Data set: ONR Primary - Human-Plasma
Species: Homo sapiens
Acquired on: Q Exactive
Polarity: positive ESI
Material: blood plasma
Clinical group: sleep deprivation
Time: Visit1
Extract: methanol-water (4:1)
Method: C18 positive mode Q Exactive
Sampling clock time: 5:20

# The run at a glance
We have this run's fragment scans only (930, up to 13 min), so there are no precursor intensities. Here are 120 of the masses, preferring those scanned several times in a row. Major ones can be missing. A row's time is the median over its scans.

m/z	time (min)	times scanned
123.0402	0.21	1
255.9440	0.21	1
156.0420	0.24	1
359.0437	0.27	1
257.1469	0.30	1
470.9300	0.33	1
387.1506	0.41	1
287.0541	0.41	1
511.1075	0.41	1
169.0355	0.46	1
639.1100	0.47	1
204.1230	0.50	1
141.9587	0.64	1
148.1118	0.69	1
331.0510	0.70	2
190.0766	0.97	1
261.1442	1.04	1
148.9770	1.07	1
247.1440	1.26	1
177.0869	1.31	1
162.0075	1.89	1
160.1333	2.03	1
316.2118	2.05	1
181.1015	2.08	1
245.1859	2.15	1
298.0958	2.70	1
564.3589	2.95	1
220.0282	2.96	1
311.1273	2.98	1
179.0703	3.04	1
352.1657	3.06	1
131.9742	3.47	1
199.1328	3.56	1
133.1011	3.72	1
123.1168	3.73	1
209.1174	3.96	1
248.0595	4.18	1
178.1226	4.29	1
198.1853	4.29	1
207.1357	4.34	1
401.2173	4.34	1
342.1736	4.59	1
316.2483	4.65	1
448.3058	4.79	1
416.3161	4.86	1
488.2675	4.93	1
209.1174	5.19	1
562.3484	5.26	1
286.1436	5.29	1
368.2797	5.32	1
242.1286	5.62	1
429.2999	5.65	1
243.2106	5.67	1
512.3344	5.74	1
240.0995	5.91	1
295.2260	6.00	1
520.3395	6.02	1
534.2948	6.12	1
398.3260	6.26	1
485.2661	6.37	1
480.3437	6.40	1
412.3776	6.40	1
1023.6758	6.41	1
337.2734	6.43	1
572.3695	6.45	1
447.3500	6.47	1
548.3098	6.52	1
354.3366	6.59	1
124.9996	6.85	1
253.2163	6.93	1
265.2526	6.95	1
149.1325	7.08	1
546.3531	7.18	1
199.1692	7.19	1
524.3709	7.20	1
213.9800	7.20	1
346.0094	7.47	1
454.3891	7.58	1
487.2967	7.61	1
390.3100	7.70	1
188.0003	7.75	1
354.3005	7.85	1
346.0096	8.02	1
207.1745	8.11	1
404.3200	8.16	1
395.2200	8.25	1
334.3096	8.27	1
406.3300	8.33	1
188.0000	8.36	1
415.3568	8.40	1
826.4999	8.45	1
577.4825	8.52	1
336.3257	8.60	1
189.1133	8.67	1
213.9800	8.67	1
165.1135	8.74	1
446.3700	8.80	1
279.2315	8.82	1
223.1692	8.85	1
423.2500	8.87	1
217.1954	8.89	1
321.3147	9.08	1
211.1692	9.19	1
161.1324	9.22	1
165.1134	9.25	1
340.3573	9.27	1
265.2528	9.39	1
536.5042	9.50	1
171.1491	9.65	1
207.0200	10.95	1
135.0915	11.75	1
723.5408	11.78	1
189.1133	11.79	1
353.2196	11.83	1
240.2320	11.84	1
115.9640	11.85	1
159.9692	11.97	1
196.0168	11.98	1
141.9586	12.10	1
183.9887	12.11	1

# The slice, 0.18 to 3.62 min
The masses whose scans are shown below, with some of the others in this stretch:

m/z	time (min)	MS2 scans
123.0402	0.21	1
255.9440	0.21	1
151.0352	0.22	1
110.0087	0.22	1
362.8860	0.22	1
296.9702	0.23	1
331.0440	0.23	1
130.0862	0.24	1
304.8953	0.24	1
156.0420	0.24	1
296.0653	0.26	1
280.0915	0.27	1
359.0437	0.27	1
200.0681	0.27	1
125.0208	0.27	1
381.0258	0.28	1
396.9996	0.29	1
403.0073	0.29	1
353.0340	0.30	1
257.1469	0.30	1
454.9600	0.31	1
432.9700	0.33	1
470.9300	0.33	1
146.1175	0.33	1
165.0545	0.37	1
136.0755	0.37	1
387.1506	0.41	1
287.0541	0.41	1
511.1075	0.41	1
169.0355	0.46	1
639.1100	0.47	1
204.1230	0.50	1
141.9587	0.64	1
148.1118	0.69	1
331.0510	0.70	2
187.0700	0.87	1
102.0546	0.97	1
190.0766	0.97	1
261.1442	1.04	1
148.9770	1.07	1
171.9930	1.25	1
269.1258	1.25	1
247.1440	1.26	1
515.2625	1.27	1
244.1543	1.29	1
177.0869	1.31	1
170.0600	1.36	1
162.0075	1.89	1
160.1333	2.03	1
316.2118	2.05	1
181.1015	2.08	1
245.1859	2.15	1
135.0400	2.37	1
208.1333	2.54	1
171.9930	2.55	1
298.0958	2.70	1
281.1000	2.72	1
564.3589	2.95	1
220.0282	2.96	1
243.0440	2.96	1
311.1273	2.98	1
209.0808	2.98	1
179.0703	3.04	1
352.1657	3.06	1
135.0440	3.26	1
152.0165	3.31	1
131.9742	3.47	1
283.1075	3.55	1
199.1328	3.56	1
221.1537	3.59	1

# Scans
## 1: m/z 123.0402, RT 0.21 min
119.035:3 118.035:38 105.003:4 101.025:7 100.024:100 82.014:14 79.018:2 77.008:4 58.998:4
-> Probably not a sample metabolite as such: magnesium adduct ion, MgC4H7N2O+. Confidence 0.89.

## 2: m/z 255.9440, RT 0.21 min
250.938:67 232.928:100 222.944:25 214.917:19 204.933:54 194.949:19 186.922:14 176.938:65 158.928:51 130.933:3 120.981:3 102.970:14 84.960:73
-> Reads as inorganic or metal-containing ion. Confidence 0.80.

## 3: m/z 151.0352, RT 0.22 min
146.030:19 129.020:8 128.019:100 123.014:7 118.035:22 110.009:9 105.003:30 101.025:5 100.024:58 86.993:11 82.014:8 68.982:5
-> Probably not a sample metabolite as such: magnesium adduct ion, MgC5H7N2O2+. Confidence 0.79.

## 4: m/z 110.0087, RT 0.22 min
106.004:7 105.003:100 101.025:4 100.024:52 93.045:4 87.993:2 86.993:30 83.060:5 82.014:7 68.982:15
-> Probably not a sample metabolite as such: magnesium adduct ion, MgC3H4NO2+. Confidence 0.96.

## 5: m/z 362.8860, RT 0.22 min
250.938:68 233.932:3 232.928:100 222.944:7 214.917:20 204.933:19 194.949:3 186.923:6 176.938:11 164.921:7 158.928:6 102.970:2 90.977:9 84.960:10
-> Reads as inorganic or metal-containing ion. Confidence 0.80.

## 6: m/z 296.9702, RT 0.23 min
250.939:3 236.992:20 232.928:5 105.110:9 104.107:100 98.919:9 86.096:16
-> Reads as inorganic or metal-containing ion. A better scan would help confirm this. Confidence 0.78.

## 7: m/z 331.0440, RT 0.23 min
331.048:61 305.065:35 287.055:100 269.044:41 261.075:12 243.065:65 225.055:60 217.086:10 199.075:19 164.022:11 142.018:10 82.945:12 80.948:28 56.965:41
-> Formula candidates: C16H11O8+, score 0.29. Precursor loses CO2 to 287.055.

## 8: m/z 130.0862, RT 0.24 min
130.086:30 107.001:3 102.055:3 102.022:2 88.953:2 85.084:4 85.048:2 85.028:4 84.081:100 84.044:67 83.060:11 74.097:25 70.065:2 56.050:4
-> [M+H]+ of C6H11NO2; best candidate, uncertain: Pipecolic acid, O=C(O)C1CCCCN1. Confidence 0.68. Likely class: Carboxylic acids and derivatives.
Structure candidates for C6H11NO2 [M+H]+, most likely first:
- 0.68 Pipecolic acid, O=C(O)C1CCCCN1
- 0.32 not listed
Annotated peaks:
- 74.097 = C4H12N+ (C2O2 lost)
- 84.044 = C4H6NO+ (C2H6O lost)
- 84.081 = C5H10N+ (CH2O2 lost)
- 130.086 = C6H12NO2+ precursor

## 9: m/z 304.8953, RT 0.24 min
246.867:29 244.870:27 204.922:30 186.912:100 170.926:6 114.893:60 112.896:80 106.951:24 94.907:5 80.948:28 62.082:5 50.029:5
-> Reads as inorganic or metal-containing ion. Confidence 0.80.

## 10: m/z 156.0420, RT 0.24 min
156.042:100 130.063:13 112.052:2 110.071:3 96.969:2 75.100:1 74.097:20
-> Reads as inorganic or metal-containing ion. A better scan would help confirm this. Confidence 0.78.

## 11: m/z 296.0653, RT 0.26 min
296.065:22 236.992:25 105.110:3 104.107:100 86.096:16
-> C8H20NO6P, seen as [M+K]+; assigned to Glycero-3-phosphocholine, C[N+](C)(C)CCOP(=O)([O-])OCC(O)CO. Confidence 0.95. Likely class: Glycerophospholipids.
Structure candidates for C8H20NO6P [M+K]+, most likely first:
- 0.95 Glycero-3-phosphocholine, C[N+](C)(C)CCOP(=O)([O-])OCC(O)CO
- 0.05 not listed
Annotated peaks:
- 86.096 = C5H12N+
- 104.107 = C5H14NO+ choline
- 236.992 = C5H11KO6P+ (piece *CCOP(=O)([O-])OCC(O)CO)
- 296.065 = C8H20KNO6P+ precursor

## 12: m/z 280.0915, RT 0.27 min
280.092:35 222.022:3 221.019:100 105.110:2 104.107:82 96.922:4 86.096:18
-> Comes out with scan 11, and the two masses fit one molecule, C8H20NO6P, as [M+K]+ there and [M+Na]+ here. C8H20NO6P, seen as [M+Na]+; assigned to Glycero-3-phosphocholine, C[N+](C)(C)CCOP(=O)([O-])OCC(O)CO. Confidence 0.98. Likely class: Glycerophospholipids.
Structure candidates for C8H20NO6P [M+Na]+, most likely first:
- 0.98 Glycero-3-phosphocholine, C[N+](C)(C)CCOP(=O)([O-])OCC(O)CO
- 0.02 not listed
Annotated peaks:
- 86.096 = C5H12N+
- 104.107 = C5H14NO+ choline
- 221.019 = C5H11NaO6P+ (piece *CCOP(=O)([O-])OCC(O)CO)
- 280.092 = C8H20NNaO6P+ precursor

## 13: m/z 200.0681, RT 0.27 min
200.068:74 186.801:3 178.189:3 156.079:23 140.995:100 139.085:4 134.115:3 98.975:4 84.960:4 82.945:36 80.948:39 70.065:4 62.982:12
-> Likely formula C7H15NO3 ([M+K]+, ion C7H15KNO3+). This ion alone may not settle the call. Confidence 0.85.
Annotated peaks:
- 140.995 = C4H6KO3+ (C3H9N lost)
- 156.079 = C6H15KNO+ (CO2 lost)
- 200.068 = C7H15KNO3+ precursor

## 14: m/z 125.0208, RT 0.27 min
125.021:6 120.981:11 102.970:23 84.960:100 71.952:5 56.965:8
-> Reads as inorganic or metal-containing ion. Confidence 0.80.

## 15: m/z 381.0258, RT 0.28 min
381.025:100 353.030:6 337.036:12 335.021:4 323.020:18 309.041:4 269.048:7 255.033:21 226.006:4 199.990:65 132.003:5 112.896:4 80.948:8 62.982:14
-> Ion formula probably C14H10ClF4N2O4+. Confidence 0.64.
Structure candidates for C14H9ClF4N2O4 [M+H]+, most likely first:
- 0.23 flufenpyr, Cc1c(C(F)(F)F)cnn(-c2cc(OCC(=O)O)c(Cl)cc2F)c1=O
- 0.77 not listed
Annotated peaks:
- 226.006 = C10H6ClFNO2+
- 255.033 = C11H9ClFN2O2+
- 309.041 = C12H10ClF4N2O+ (C2O3 lost)
- 323.020 = C12H8ClF4N2O2+ (C2H2O2 lost)
- 335.021 = C13H8ClF4N2O2+ (CH2O2 lost)
- 337.036 = C13H10ClF4N2O2+ (CO2 lost)
- 353.030 = C13H10ClF4N2O3+ (CO lost)
- 381.025 = C14H10ClF4N2O4+ precursor

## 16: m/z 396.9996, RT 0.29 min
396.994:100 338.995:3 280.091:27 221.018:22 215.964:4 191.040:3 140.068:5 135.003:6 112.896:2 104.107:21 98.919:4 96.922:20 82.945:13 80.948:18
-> Reads as inorganic or metal-containing ion. A better scan would help confirm this. Confidence 0.78.

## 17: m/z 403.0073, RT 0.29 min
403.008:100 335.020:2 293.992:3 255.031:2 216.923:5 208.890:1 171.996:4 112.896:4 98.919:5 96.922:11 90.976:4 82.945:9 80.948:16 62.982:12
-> Reads as inorganic or metal-containing ion. Confidence 0.80.

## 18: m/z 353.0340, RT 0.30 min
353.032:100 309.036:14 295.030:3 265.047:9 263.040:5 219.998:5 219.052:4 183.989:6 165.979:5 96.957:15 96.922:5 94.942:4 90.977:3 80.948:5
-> Reads as metal adduct ion. Confidence 0.55.

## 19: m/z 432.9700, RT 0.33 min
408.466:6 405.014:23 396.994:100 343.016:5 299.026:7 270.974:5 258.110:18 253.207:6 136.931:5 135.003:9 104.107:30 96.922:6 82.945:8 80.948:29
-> Precursor loses HCl to 396.994. Fragments with one fitting formula: 104.107 C5H14NO+. Possible markers: 104.107 (choline).

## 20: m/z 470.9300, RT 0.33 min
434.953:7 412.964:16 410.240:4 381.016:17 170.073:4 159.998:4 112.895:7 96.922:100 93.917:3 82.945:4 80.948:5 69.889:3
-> Reads as inorganic or metal-containing ion. Confidence 0.80.

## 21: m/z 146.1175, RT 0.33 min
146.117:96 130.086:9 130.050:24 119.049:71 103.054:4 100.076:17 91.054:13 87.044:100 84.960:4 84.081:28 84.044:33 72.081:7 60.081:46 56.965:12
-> Composition C7H16NO2+; not identified further. Confidence 1.00.
Annotated peaks:
- 60.081 = C3H10N+ (C4H6O2 lost)
- 72.081 = C4H10N+ (C3H6O2 lost)
- 84.044 = C4H6NO+
- 84.081 = C5H10N+ (C2H6O2 lost)
- 87.044 = C4H7O2+ (C3H9N lost)
- 100.076 = C5H10NO+ (C2H6O lost)
- 130.086 = C6H12NO2+ (CH4 lost)
- 146.117 = C7H16NO2+ precursor

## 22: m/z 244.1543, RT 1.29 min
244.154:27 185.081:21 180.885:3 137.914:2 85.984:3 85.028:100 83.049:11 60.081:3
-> Fragments are those of a acylcarnitine. Mass fits CAR 5:1, C12H21NO4, as [M+H]+.
Annotated peaks:
- 83.049 = C5H7O+
- 85.028 = C4H5O2+
- 185.081 = C9H13O4+ (C3H9N lost)
- 244.154 = C12H22NO4+ precursor

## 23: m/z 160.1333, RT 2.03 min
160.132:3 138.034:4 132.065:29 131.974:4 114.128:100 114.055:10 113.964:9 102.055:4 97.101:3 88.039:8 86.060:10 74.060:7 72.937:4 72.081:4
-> Composition C8H18NO2+; not identified further. Confidence 1.00. Likely class: Carboxylic acids and derivatives.
Annotated peaks:
- 72.081 = C4H10N+ (C4H8O2 lost)
- 74.060 = C3H8NO+ (C5H10O lost)
- 86.060 = C4H8NO+ (C4H10O lost)
- 88.039 = C3H6NO2+ (C5H12 lost)
- 114.128 = C7H16N+ (CH2O2 lost)
- 160.132 = C8H18NO2+ precursor

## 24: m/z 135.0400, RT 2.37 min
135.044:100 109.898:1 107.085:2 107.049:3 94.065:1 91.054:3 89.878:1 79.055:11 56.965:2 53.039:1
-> Fragments with one fitting formula: 79.055 C6H7+.

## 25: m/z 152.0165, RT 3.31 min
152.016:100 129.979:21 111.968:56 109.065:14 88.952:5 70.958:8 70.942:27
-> Reads as inorganic or metal-containing ion. Confidence 0.80.

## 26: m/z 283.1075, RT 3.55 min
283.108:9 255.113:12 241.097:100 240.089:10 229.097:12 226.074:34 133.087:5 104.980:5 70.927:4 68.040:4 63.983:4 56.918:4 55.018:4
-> Ion formula probably C16H15N2O3+. This ion alone may not settle the call. Confidence 0.71.
Annotated peaks:
- 55.018 = C3H3O+
- 226.074 = C13H10N2O2+•
- 229.097 = C13H13N2O2+ (C3H2O lost)
- 240.089 = C14H12N2O2+•
- 241.097 = C14H13N2O2+ (C2H2O lost)
- 255.113 = C15H15N2O2+ (CO lost)
- 283.108 = C16H15N2O3+ precursor

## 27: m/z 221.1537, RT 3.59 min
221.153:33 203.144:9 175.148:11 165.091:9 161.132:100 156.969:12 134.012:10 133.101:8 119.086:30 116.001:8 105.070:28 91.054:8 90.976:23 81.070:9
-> Composition C14H21O2+; not identified further. Confidence 1.00.
Annotated peaks:
- 81.070 = C6H9+
- 91.054 = C7H7+
- 105.070 = C8H9+
- 119.086 = C9H11+
- 133.101 = C10H13+ (C4H8O2 lost)
- 161.132 = C12H17+ (C2H4O2 lost)
- 165.091 = C10H13O2+ (C4H8 lost)
- 175.148 = C13H19+ (CH2O2 lost)
- 203.144 = C14H19O+ (H2O lost)
- 221.153 = C14H21O2+ precursor

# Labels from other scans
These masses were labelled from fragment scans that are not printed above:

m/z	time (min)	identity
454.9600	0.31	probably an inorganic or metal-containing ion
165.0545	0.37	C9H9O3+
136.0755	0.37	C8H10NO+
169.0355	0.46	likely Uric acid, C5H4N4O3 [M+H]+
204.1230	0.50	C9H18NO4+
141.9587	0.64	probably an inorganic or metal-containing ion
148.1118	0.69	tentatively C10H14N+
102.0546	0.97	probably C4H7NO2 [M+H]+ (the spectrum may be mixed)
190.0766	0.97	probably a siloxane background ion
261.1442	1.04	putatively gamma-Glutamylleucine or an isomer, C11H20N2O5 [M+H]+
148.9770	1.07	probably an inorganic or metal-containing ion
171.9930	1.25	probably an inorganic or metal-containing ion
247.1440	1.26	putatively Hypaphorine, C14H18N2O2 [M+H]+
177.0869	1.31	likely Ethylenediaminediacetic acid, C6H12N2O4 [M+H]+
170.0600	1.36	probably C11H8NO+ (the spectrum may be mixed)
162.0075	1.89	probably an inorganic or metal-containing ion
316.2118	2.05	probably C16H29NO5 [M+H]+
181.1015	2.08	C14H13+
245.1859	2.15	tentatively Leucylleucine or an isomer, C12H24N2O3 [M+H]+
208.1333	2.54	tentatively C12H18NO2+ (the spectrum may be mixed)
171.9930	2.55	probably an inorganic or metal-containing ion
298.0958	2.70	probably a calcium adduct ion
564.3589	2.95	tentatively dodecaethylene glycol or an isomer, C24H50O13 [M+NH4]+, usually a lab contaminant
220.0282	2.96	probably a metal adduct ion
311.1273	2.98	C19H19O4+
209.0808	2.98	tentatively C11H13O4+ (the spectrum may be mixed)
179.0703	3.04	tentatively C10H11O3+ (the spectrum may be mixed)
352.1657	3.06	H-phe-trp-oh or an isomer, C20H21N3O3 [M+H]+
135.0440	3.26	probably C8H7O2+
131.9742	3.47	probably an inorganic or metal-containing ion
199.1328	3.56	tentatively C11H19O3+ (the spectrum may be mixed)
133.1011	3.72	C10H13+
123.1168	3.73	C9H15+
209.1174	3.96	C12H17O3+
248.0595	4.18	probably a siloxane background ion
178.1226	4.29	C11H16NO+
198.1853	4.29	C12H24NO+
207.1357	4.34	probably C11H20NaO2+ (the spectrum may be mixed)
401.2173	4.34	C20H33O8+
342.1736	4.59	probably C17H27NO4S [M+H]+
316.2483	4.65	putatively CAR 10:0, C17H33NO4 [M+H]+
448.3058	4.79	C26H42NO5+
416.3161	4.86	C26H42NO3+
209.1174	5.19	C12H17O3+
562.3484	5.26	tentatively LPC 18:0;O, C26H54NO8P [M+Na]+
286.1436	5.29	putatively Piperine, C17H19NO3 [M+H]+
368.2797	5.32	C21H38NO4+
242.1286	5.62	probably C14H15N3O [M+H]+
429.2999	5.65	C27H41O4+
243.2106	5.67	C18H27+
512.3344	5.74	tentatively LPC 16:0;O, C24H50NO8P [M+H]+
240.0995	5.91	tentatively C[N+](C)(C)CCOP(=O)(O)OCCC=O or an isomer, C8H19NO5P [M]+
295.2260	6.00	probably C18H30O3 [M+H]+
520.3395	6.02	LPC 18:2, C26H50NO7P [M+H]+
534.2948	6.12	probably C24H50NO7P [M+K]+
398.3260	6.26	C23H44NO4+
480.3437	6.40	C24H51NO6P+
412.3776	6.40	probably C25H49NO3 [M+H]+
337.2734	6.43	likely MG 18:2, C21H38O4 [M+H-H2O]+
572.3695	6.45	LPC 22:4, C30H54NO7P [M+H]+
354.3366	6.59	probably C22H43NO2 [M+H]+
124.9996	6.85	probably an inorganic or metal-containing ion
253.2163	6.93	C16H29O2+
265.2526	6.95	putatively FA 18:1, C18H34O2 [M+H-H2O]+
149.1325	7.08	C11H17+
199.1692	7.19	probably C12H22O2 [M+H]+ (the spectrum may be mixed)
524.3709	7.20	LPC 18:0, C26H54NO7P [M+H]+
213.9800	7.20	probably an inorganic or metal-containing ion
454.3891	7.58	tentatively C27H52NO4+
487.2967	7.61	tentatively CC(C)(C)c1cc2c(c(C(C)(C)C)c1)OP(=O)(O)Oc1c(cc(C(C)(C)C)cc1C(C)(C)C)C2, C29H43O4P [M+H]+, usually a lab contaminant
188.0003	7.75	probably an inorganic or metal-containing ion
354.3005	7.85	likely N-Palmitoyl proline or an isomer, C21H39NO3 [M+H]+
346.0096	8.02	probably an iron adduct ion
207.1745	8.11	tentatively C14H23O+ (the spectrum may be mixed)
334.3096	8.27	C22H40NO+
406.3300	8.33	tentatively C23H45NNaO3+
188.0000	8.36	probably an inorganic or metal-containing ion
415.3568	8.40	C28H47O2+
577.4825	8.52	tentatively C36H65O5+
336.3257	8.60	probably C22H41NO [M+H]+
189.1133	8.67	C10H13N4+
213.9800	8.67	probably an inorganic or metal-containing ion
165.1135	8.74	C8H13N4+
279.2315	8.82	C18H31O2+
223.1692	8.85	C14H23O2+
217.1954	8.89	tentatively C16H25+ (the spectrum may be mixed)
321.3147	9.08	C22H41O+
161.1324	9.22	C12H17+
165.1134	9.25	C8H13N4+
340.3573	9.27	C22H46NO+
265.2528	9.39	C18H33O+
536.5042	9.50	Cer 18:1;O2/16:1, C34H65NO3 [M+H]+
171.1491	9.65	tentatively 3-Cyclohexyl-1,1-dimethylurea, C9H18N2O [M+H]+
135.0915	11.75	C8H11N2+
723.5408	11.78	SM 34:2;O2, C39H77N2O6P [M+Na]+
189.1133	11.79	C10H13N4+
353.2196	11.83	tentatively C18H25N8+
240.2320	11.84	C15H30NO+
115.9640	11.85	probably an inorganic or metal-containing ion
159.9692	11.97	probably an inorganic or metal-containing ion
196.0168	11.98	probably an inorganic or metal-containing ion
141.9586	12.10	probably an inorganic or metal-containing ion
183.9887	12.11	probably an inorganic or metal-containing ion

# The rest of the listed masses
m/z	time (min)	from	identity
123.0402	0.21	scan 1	probably a magnesium adduct ion
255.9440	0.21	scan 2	probably an inorganic or metal-containing ion
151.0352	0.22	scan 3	probably a magnesium adduct ion
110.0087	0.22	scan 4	probably a magnesium adduct ion
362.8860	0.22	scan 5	probably an inorganic or metal-containing ion
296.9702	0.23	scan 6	probably an inorganic or metal-containing ion
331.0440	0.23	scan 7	unknown
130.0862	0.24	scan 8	tentatively Pipecolic acid, C6H11NO2 [M+H]+
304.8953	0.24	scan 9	probably an inorganic or metal-containing ion
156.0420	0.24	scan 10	probably an inorganic or metal-containing ion
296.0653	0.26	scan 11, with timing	probably [M+K]+ of the molecule that gives 280.0915 (Glycero-3-phosphocholine)
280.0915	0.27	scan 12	Glycero-3-phosphocholine, C8H20NO6P [M+Na]+
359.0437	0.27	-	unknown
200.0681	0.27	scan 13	probably C7H15NO3 [M+K]+
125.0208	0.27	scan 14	probably an inorganic or metal-containing ion
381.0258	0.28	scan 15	tentatively C14H10ClF4N2O4+
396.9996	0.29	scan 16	probably an inorganic or metal-containing ion
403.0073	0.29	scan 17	probably an inorganic or metal-containing ion
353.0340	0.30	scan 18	probably a metal adduct ion
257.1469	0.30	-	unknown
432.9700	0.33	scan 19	unknown
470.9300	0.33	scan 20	probably an inorganic or metal-containing ion
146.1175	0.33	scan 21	C7H16NO2+
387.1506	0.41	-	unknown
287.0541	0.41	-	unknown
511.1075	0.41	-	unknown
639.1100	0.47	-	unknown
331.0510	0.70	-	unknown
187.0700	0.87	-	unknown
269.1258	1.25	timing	probably [M+Na]+ of the molecule that gives 247.1440 (putatively Hypaphorine)
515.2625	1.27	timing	probably [2M+Na]+ of the molecule that gives 247.1440 (putatively Hypaphorine)
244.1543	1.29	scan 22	CAR 5:1, C12H21NO4 [M+H]+
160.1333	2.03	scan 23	C8H18NO2+
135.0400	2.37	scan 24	unknown
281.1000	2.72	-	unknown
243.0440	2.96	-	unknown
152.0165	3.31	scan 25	probably an inorganic or metal-containing ion
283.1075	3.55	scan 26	tentatively C16H15N2O3+
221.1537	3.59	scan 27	C14H21O2+
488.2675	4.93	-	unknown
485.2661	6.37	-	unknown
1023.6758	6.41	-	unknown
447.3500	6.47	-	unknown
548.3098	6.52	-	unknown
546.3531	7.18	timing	probably [M+Na]+ of the molecule that gives 524.3709 (LPC 18:0)
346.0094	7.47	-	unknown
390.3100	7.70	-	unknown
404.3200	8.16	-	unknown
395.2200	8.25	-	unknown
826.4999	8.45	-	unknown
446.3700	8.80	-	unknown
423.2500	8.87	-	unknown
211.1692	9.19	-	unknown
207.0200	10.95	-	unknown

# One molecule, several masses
- At 0.27 min, 2 masses probably come from one molecule, Glycero-3-phosphocholine (C8H20NO6P): 280.0915 [M+Na]+ and 296.0653 [M+K]+.
- At 1.26 min, 3 masses probably come from one molecule, putatively Hypaphorine (C14H18N2O2): 247.1440 [M+H]+, 269.1258 [M+Na]+ and 515.2625 [2M+Na]+.
- At 7.20 min, 2 masses probably come from one molecule, LPC 18:0 (C26H54NO7P): 524.3709 [M+H]+ and 546.3531 [M+Na]+.